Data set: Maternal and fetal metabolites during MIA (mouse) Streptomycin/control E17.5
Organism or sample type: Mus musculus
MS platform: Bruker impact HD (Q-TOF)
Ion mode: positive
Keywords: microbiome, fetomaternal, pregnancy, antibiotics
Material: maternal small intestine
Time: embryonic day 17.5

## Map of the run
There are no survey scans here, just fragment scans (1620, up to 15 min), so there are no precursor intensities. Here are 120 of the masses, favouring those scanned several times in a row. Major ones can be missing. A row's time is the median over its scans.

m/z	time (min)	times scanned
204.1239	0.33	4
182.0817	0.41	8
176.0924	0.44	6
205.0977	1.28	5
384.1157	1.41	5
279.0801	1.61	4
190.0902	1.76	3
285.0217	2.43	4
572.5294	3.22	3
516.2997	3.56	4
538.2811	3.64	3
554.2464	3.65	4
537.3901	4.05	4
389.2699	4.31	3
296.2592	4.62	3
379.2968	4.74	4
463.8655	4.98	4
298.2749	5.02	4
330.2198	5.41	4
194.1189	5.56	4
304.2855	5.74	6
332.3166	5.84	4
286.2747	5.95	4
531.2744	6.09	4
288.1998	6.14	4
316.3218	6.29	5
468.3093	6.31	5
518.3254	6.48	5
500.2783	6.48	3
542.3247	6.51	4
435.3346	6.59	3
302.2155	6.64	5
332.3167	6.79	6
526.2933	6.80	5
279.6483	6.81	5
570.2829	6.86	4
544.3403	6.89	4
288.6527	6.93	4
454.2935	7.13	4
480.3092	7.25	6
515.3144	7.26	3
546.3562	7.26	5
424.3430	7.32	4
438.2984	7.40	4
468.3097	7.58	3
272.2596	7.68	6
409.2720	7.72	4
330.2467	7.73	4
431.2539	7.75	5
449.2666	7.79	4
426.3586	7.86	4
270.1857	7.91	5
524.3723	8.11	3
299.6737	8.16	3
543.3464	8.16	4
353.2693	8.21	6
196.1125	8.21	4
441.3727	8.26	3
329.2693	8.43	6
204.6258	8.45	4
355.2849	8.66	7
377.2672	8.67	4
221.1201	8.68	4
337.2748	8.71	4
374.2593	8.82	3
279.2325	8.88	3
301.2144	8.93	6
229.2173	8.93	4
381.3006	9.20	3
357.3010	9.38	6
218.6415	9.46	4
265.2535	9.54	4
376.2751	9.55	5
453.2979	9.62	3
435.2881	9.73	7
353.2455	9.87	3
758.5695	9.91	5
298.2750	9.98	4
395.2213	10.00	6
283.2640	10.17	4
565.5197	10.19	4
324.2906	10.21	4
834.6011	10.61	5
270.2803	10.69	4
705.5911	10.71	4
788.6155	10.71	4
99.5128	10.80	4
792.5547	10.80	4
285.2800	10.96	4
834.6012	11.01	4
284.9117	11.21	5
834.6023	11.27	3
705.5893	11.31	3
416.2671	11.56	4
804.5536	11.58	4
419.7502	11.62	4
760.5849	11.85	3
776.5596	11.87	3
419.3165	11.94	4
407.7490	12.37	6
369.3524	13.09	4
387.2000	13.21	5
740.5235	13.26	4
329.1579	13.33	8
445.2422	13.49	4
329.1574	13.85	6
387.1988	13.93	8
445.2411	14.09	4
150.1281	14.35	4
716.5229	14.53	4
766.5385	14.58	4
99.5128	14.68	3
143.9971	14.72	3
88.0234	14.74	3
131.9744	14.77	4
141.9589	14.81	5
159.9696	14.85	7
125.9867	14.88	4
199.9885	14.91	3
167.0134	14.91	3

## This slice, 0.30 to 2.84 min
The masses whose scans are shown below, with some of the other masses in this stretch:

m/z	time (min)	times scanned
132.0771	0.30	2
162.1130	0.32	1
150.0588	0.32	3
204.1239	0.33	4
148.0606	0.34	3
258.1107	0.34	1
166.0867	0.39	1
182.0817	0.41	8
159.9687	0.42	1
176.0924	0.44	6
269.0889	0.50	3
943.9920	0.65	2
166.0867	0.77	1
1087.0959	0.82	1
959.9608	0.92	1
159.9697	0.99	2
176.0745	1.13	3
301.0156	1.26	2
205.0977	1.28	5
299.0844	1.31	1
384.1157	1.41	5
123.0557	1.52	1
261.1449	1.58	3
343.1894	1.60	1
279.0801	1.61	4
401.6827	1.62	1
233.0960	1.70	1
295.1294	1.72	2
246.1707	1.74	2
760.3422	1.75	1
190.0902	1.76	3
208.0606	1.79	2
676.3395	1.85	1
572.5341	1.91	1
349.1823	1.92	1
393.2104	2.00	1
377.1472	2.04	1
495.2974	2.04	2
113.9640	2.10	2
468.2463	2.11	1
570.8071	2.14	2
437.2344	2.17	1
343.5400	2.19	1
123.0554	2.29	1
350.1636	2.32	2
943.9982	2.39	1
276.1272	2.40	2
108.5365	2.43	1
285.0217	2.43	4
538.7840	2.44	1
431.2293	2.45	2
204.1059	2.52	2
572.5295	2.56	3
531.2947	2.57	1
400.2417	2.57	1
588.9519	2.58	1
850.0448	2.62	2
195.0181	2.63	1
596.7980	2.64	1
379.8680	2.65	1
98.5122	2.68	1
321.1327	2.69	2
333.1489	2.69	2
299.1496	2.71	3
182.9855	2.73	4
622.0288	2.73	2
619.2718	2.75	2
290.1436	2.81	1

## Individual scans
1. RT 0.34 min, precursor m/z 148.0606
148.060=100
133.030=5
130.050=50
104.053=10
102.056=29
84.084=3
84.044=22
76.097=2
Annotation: C5H9NO4, seen as [M+H]+; assigned to glutamic acid, NC(CCC(=O)O)C(=O)O. Confidence 0.94. Likely class: Carboxylic acids and derivatives.
Assigned peaks:
  84.044 C4H6NO+
  102.056 C4H8NO2+
  130.050 C5H8NO3+
  148.060 C5H10NO4+ precursor
Ranked candidates for C5H9NO4 [M+H]+:
  glutamic acid, NC(CCC(=O)O)C(=O)O (94%)
  none of these (6%)

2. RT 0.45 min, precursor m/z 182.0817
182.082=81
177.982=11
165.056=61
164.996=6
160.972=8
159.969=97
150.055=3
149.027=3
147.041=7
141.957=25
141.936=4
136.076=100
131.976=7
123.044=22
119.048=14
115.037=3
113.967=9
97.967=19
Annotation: C9H11NO3, seen as [M+H]+; assigned to Tyrosine, NC(Cc1ccc(O)cc1)C(=O)O. Confidence 0.93. Likely class: Carboxylic acids and derivatives.
Assigned peaks:
  119.048 C8H7O+
  123.044 C7H7O2+
  136.076 C8H10NO+ tyrosine immonium
  165.056 C9H9O3+
  182.082 C9H12NO3+ precursor
Ranked candidates for C9H11NO3 [M+H]+:
  Tyrosine, NC(Cc1ccc(O)cc1)C(=O)O (93%)
  none of these (7%)

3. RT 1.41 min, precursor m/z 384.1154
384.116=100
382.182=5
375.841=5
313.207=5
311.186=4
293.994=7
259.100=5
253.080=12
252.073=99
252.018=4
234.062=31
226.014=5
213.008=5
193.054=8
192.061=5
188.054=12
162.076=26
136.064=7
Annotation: [M+H]+ of C14H17N5O8; best candidate, uncertain: S-N6-succinyladenosine, O=C(O)CC(Nc1ncnc2c1ncn2C1OC(CO)C(O)C1O)C(=O)O. Confidence 0.51. Likely class: Purine nucleosides.
Assigned peaks:
  162.076 C6H12NO4+
  188.054 C5H8N4O4+•
  252.073 C9H10N5O4+
  384.116 C14H18N5O8+ precursor
Ranked candidates for C14H17N5O8 [M+H]+:
  S-N6-succinyladenosine, O=C(O)CC(Nc1ncnc2c1ncn2C1OC(CO)C(O)C1O)C(=O)O (51%)
  none of these (49%)

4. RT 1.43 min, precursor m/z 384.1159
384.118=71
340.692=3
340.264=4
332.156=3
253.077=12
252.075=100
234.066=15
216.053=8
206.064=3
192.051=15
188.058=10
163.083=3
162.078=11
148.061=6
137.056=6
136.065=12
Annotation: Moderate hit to S-N6-succinyladenosine, O=C(O)CC(Nc1ncnc2c1ncn2C1OC(CO)C(O)C1O)C(=O)O; C14H17N5O8 as [M+H]+. The formula is firmer than the structure.
Assigned peaks:
  162.078 C7H8N5+
  192.051 C6H10NO6+
  252.075 C11H12N2O5+•
  384.118 C14H18N5O8+ precursor

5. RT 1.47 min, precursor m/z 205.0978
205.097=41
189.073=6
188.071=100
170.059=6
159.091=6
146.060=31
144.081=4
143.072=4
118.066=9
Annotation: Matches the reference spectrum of Tryptophan. Formula C11H12N2O2, ion [M+H]+, structure NC(Cc1c[nH]c2ccccc12)C(=O)O. Ambiguous: O=C(O)CNCc1c[nH]c2ccccc12 fits too.
Assigned peaks:
  118.066 C8H8N+
  144.081 C10H10N+
  146.060 C9H8NO+
  159.091 C10H11N2+
  170.059 C11H8NO+
  188.071 C11H10NO2+
  205.097 C11H13N2O2+ precursor

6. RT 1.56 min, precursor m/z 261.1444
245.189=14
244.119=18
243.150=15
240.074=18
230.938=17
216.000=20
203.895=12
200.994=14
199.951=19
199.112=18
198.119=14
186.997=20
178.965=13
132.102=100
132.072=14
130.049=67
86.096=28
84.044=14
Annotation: Precursor loses NH3 to 244.119, C5H7NO3 to 132.102. By mass alone: 132.102 C6H14NO2+, 86.096 C5H12N+, 84.044 C4H6NO+. Formula: undetermined. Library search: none.

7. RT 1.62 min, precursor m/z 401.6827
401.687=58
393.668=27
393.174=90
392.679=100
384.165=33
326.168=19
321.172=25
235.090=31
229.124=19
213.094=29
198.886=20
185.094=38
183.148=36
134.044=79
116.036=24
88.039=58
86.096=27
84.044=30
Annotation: By mass alone: 88.039 C3H6NO2+, 86.096 C5H12N+, 84.044 C4H6NO+. Formula: undetermined. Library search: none.

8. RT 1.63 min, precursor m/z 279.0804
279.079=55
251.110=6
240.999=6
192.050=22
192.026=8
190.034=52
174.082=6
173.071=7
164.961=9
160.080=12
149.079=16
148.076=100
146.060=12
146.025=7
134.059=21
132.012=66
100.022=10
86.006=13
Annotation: Best ion formula, uncertain: C13H15N2O3S+. The call may need more than this one scan. Confidence 0.60.
Assigned peaks:
  86.006 C3H4NS+
  100.022 C4H6NS+
  132.012 C4H6NO2S+
  146.060 C9H8NO+
  148.076 C9H10NO+
  173.071 C10H9N2O+
  279.079 C13H15N2O3S+ precursor
Ranked candidates for C13H14N2O3S [M+H]+:
  O=C(O)C1CSC(Cc2c[nH]c3ccc(O)cc23)N1 (35%)
  none of these (65%)

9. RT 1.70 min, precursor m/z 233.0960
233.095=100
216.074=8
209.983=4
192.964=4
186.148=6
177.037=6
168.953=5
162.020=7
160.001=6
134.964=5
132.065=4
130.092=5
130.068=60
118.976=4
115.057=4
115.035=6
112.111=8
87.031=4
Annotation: C9H17N2O3S+; most likely C9H16N2O3S as [M+H]+. No structure assigned. Confidence 0.90. Likely class: Carboxylic acids and derivatives. A better scan would help confirm this.
Assigned peaks:
  115.057 C6H11S+
  130.068 C6H12NS+
  132.065 C5H10NO3+
  233.095 C9H17N2O3S+ precursor

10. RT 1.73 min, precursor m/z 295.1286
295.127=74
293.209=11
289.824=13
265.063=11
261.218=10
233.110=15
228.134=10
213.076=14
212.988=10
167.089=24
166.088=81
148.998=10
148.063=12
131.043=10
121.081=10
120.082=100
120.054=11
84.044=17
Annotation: By mass alone: 84.044 C4H6NO+. Formula: undetermined. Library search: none.

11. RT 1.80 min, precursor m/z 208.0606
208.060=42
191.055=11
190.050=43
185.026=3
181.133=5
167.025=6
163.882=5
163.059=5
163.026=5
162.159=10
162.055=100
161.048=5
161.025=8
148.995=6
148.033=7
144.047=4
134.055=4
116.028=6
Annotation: Best ion formula, uncertain: C10H10NO4+. Another ion of the same compound would help confirm this. Confidence 0.75.
Assigned peaks:
  162.055 C9H8NO2+
  190.050 C10H8NO3+
  208.060 C10H10NO4+ precursor

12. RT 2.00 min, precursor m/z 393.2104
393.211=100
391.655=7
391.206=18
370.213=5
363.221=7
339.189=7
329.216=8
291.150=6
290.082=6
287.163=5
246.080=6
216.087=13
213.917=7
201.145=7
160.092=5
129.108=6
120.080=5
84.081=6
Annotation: By mass alone: 84.081 C5H10N+. Formula: undetermined. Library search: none.

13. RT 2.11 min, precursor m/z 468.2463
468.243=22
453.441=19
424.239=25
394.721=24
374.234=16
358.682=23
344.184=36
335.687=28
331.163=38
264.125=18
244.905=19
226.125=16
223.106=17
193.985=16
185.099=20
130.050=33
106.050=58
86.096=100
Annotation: By mass alone: 130.050 C5H8NO3+, 106.050 C3H8NO3+, 86.096 C5H12N+. Formula: undetermined. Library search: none.

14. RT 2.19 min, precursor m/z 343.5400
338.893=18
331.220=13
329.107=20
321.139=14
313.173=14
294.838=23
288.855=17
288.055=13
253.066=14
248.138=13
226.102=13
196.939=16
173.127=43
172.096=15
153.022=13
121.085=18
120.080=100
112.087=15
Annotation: By mass alone: 120.080 C8H10N+, 112.087 C5H10N3+. Formula: undetermined. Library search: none.

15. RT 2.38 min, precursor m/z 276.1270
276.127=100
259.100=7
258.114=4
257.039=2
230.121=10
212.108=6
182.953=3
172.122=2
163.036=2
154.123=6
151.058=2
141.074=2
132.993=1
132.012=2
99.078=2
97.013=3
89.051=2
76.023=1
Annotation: C12H22NO4S+; most likely C12H21NO4S as [M+H]+. No structure assigned.

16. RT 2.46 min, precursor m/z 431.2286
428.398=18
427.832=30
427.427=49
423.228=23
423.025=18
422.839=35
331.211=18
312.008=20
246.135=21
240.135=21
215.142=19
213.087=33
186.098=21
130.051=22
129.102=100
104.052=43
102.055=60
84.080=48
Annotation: By mass alone: 102.055 C4H8NO2+, 84.080 C5H10N+. Formula: undetermined. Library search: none.

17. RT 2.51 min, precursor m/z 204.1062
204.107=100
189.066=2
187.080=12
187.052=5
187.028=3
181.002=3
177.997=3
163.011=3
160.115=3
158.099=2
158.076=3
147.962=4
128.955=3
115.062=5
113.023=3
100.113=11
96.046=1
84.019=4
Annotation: Ion formula C9H18NO2S+; adduct and structure open. A better scan would help confirm this.

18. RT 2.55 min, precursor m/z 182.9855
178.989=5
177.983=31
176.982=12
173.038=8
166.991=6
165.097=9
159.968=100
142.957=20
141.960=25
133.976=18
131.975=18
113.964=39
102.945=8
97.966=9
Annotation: Reads as inorganic or metal-containing ion. Confidence 0.80.

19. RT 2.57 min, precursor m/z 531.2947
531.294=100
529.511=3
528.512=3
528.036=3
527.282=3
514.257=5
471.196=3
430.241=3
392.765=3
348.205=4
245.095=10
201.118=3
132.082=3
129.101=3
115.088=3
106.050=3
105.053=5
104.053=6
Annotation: By mass alone: 115.088 C5H11N2O+, 106.050 C3H8NO3+. Formula: undetermined. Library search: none.

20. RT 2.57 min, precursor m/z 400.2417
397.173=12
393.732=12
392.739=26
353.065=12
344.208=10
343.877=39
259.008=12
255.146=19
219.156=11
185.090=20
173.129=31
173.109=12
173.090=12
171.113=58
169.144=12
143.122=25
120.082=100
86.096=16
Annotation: By mass alone: 173.129 C8H17N2O2+, 120.082 C8H10N+, 86.096 C5H12N+. Formula: undetermined. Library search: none.

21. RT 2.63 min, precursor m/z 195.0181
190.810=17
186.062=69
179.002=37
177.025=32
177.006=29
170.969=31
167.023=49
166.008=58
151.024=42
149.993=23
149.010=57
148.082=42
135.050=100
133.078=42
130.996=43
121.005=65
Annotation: Precursor loses H2O to 177.006, CO to 167.023. Formula: undetermined. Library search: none.

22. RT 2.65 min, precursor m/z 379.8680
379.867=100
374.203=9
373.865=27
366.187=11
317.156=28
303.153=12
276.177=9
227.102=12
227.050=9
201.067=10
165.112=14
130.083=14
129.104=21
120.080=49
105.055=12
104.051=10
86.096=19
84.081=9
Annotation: By mass alone: 120.080 C8H10N+, 105.055 C4H9O3+, 86.096 C5H12N+, 84.081 C5H10N+. Formula: undetermined. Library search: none.

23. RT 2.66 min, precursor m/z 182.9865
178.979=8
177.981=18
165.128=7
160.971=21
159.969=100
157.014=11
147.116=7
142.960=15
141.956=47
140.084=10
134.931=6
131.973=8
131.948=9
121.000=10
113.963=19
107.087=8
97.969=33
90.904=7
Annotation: Reads as inorganic or metal-containing ion. Confidence 0.80.

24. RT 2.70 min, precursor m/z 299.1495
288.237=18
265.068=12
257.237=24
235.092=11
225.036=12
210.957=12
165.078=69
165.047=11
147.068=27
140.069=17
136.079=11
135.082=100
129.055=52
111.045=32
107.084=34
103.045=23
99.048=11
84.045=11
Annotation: By mass alone: 129.055 C6H9O3+, 111.045 C6H7O2+, 84.045 C4H6NO+. Formula: undetermined. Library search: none.

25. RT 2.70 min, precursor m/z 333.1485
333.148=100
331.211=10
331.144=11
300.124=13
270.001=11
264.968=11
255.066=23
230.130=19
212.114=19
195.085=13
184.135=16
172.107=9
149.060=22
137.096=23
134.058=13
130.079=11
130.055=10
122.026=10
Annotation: By mass alone: 137.096 C9H13O+. Formula: undetermined. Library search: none.

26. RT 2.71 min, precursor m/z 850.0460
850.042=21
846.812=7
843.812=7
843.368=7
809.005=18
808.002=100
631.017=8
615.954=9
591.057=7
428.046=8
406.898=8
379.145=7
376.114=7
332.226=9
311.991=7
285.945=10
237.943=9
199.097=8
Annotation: Precursor loses C3H6 to 808.002. Formula: undetermined. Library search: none.

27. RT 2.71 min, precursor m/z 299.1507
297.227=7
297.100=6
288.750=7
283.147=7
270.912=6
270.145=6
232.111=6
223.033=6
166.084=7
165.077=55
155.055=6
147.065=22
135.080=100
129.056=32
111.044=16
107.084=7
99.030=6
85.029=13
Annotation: Best ion formula, uncertain: C15H23O6+. The call may need more than this one scan. Confidence 0.55.
Assigned peaks:
  85.029 C4H5O2+
  111.044 C6H7O2+
  135.080 C9H11O+
  147.065 C6H11O4+
  155.055 C4H11O6+
  165.077 C6H13O5+

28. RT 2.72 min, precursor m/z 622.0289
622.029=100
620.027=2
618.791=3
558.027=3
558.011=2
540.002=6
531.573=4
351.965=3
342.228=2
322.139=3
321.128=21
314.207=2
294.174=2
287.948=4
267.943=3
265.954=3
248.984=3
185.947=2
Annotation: Precursor loses CH2O2 + H2O to 558.011. Formula: undetermined. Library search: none.

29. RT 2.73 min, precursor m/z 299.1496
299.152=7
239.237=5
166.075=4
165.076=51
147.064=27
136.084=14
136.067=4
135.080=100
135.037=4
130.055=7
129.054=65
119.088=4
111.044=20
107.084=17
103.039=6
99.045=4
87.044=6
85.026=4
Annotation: Best ion formula, uncertain: C15H23O6+. The call may need more than this one scan. Confidence 0.54.
Assigned peaks:
  87.044 C4H7O2+
  99.045 C5H7O2+
  103.039 C4H7O3+
  111.044 C6H7O2+
  129.054 C6H9O3+
  135.080 C9H11O+
  147.064 C6H11O4+
  165.076 C6H13O5+
  299.152 C15H23O6+ precursor

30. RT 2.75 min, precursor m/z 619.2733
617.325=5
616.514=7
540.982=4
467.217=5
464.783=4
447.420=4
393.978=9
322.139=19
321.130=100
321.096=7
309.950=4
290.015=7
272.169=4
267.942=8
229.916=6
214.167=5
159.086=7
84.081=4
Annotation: Best ion formula, uncertain: C30H44NaO12+. Confidence 0.80.
Assigned peaks:
  321.130 C15H22NaO6+
  322.139 C15H23NaO6+•

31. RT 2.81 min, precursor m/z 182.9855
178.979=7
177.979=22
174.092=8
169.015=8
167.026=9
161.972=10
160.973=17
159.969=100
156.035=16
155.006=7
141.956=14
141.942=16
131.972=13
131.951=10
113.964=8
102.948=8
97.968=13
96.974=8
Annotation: Reads as inorganic or metal-containing ion. Confidence 0.80.

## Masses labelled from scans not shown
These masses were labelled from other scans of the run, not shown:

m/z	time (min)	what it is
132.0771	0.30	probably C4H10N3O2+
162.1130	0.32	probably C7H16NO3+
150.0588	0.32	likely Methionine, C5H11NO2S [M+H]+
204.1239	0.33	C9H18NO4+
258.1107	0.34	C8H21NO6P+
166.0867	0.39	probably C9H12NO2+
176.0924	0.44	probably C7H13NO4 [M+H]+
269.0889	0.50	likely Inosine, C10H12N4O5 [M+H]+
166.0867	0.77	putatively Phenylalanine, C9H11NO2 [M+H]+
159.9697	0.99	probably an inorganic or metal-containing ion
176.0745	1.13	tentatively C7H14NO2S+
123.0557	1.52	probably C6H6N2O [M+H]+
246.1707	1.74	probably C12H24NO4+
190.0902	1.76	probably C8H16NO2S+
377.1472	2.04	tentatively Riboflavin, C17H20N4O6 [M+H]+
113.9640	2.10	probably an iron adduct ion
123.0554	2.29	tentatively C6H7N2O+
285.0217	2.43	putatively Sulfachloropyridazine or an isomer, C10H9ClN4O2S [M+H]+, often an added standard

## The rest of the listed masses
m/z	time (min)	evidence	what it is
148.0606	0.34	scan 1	glutamic acid, C5H9NO4 [M+H]+
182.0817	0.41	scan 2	Tyrosine, C9H11NO3 [M+H]+
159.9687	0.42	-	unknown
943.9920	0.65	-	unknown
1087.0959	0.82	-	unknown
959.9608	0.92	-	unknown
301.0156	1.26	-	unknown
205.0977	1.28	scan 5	putatively Tryptophan or an isomer, C11H12N2O2 [M+H]+
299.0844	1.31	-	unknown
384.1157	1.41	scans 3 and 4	tentatively S-N6-succinyladenosine, C14H17N5O8 [M+H]+
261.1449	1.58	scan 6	unknown
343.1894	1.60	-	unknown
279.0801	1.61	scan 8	tentatively C13H15N2O3S+
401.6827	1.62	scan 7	unknown
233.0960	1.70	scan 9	probably C9H16N2O3S [M+H]+
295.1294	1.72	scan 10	unknown
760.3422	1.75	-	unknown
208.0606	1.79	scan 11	tentatively C10H10NO4+
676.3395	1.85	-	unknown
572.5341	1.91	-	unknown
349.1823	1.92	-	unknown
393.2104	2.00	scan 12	unknown
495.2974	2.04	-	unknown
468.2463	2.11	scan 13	unknown
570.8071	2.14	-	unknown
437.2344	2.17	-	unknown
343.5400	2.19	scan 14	unknown
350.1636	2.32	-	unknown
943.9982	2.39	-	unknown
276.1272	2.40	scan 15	probably C12H21NO4S [M+H]+
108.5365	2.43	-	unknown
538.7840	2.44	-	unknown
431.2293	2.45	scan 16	unknown
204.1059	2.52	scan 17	probably C9H18NO2S+
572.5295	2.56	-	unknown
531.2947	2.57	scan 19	unknown
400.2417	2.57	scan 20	unknown
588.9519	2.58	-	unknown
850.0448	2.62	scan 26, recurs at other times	unknown (perhaps background, or a peak's tail)
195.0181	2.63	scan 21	unknown
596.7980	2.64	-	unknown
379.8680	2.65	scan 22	unknown
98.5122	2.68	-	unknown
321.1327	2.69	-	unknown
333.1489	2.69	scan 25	unknown
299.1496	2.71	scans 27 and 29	tentatively C15H23O6+
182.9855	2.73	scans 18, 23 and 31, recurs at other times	probably an inorganic or metal-containing ion (perhaps background, or a peak's tail)
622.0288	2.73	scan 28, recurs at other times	unknown (perhaps background, or a peak's tail)
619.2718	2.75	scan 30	tentatively C30H44NaO12+
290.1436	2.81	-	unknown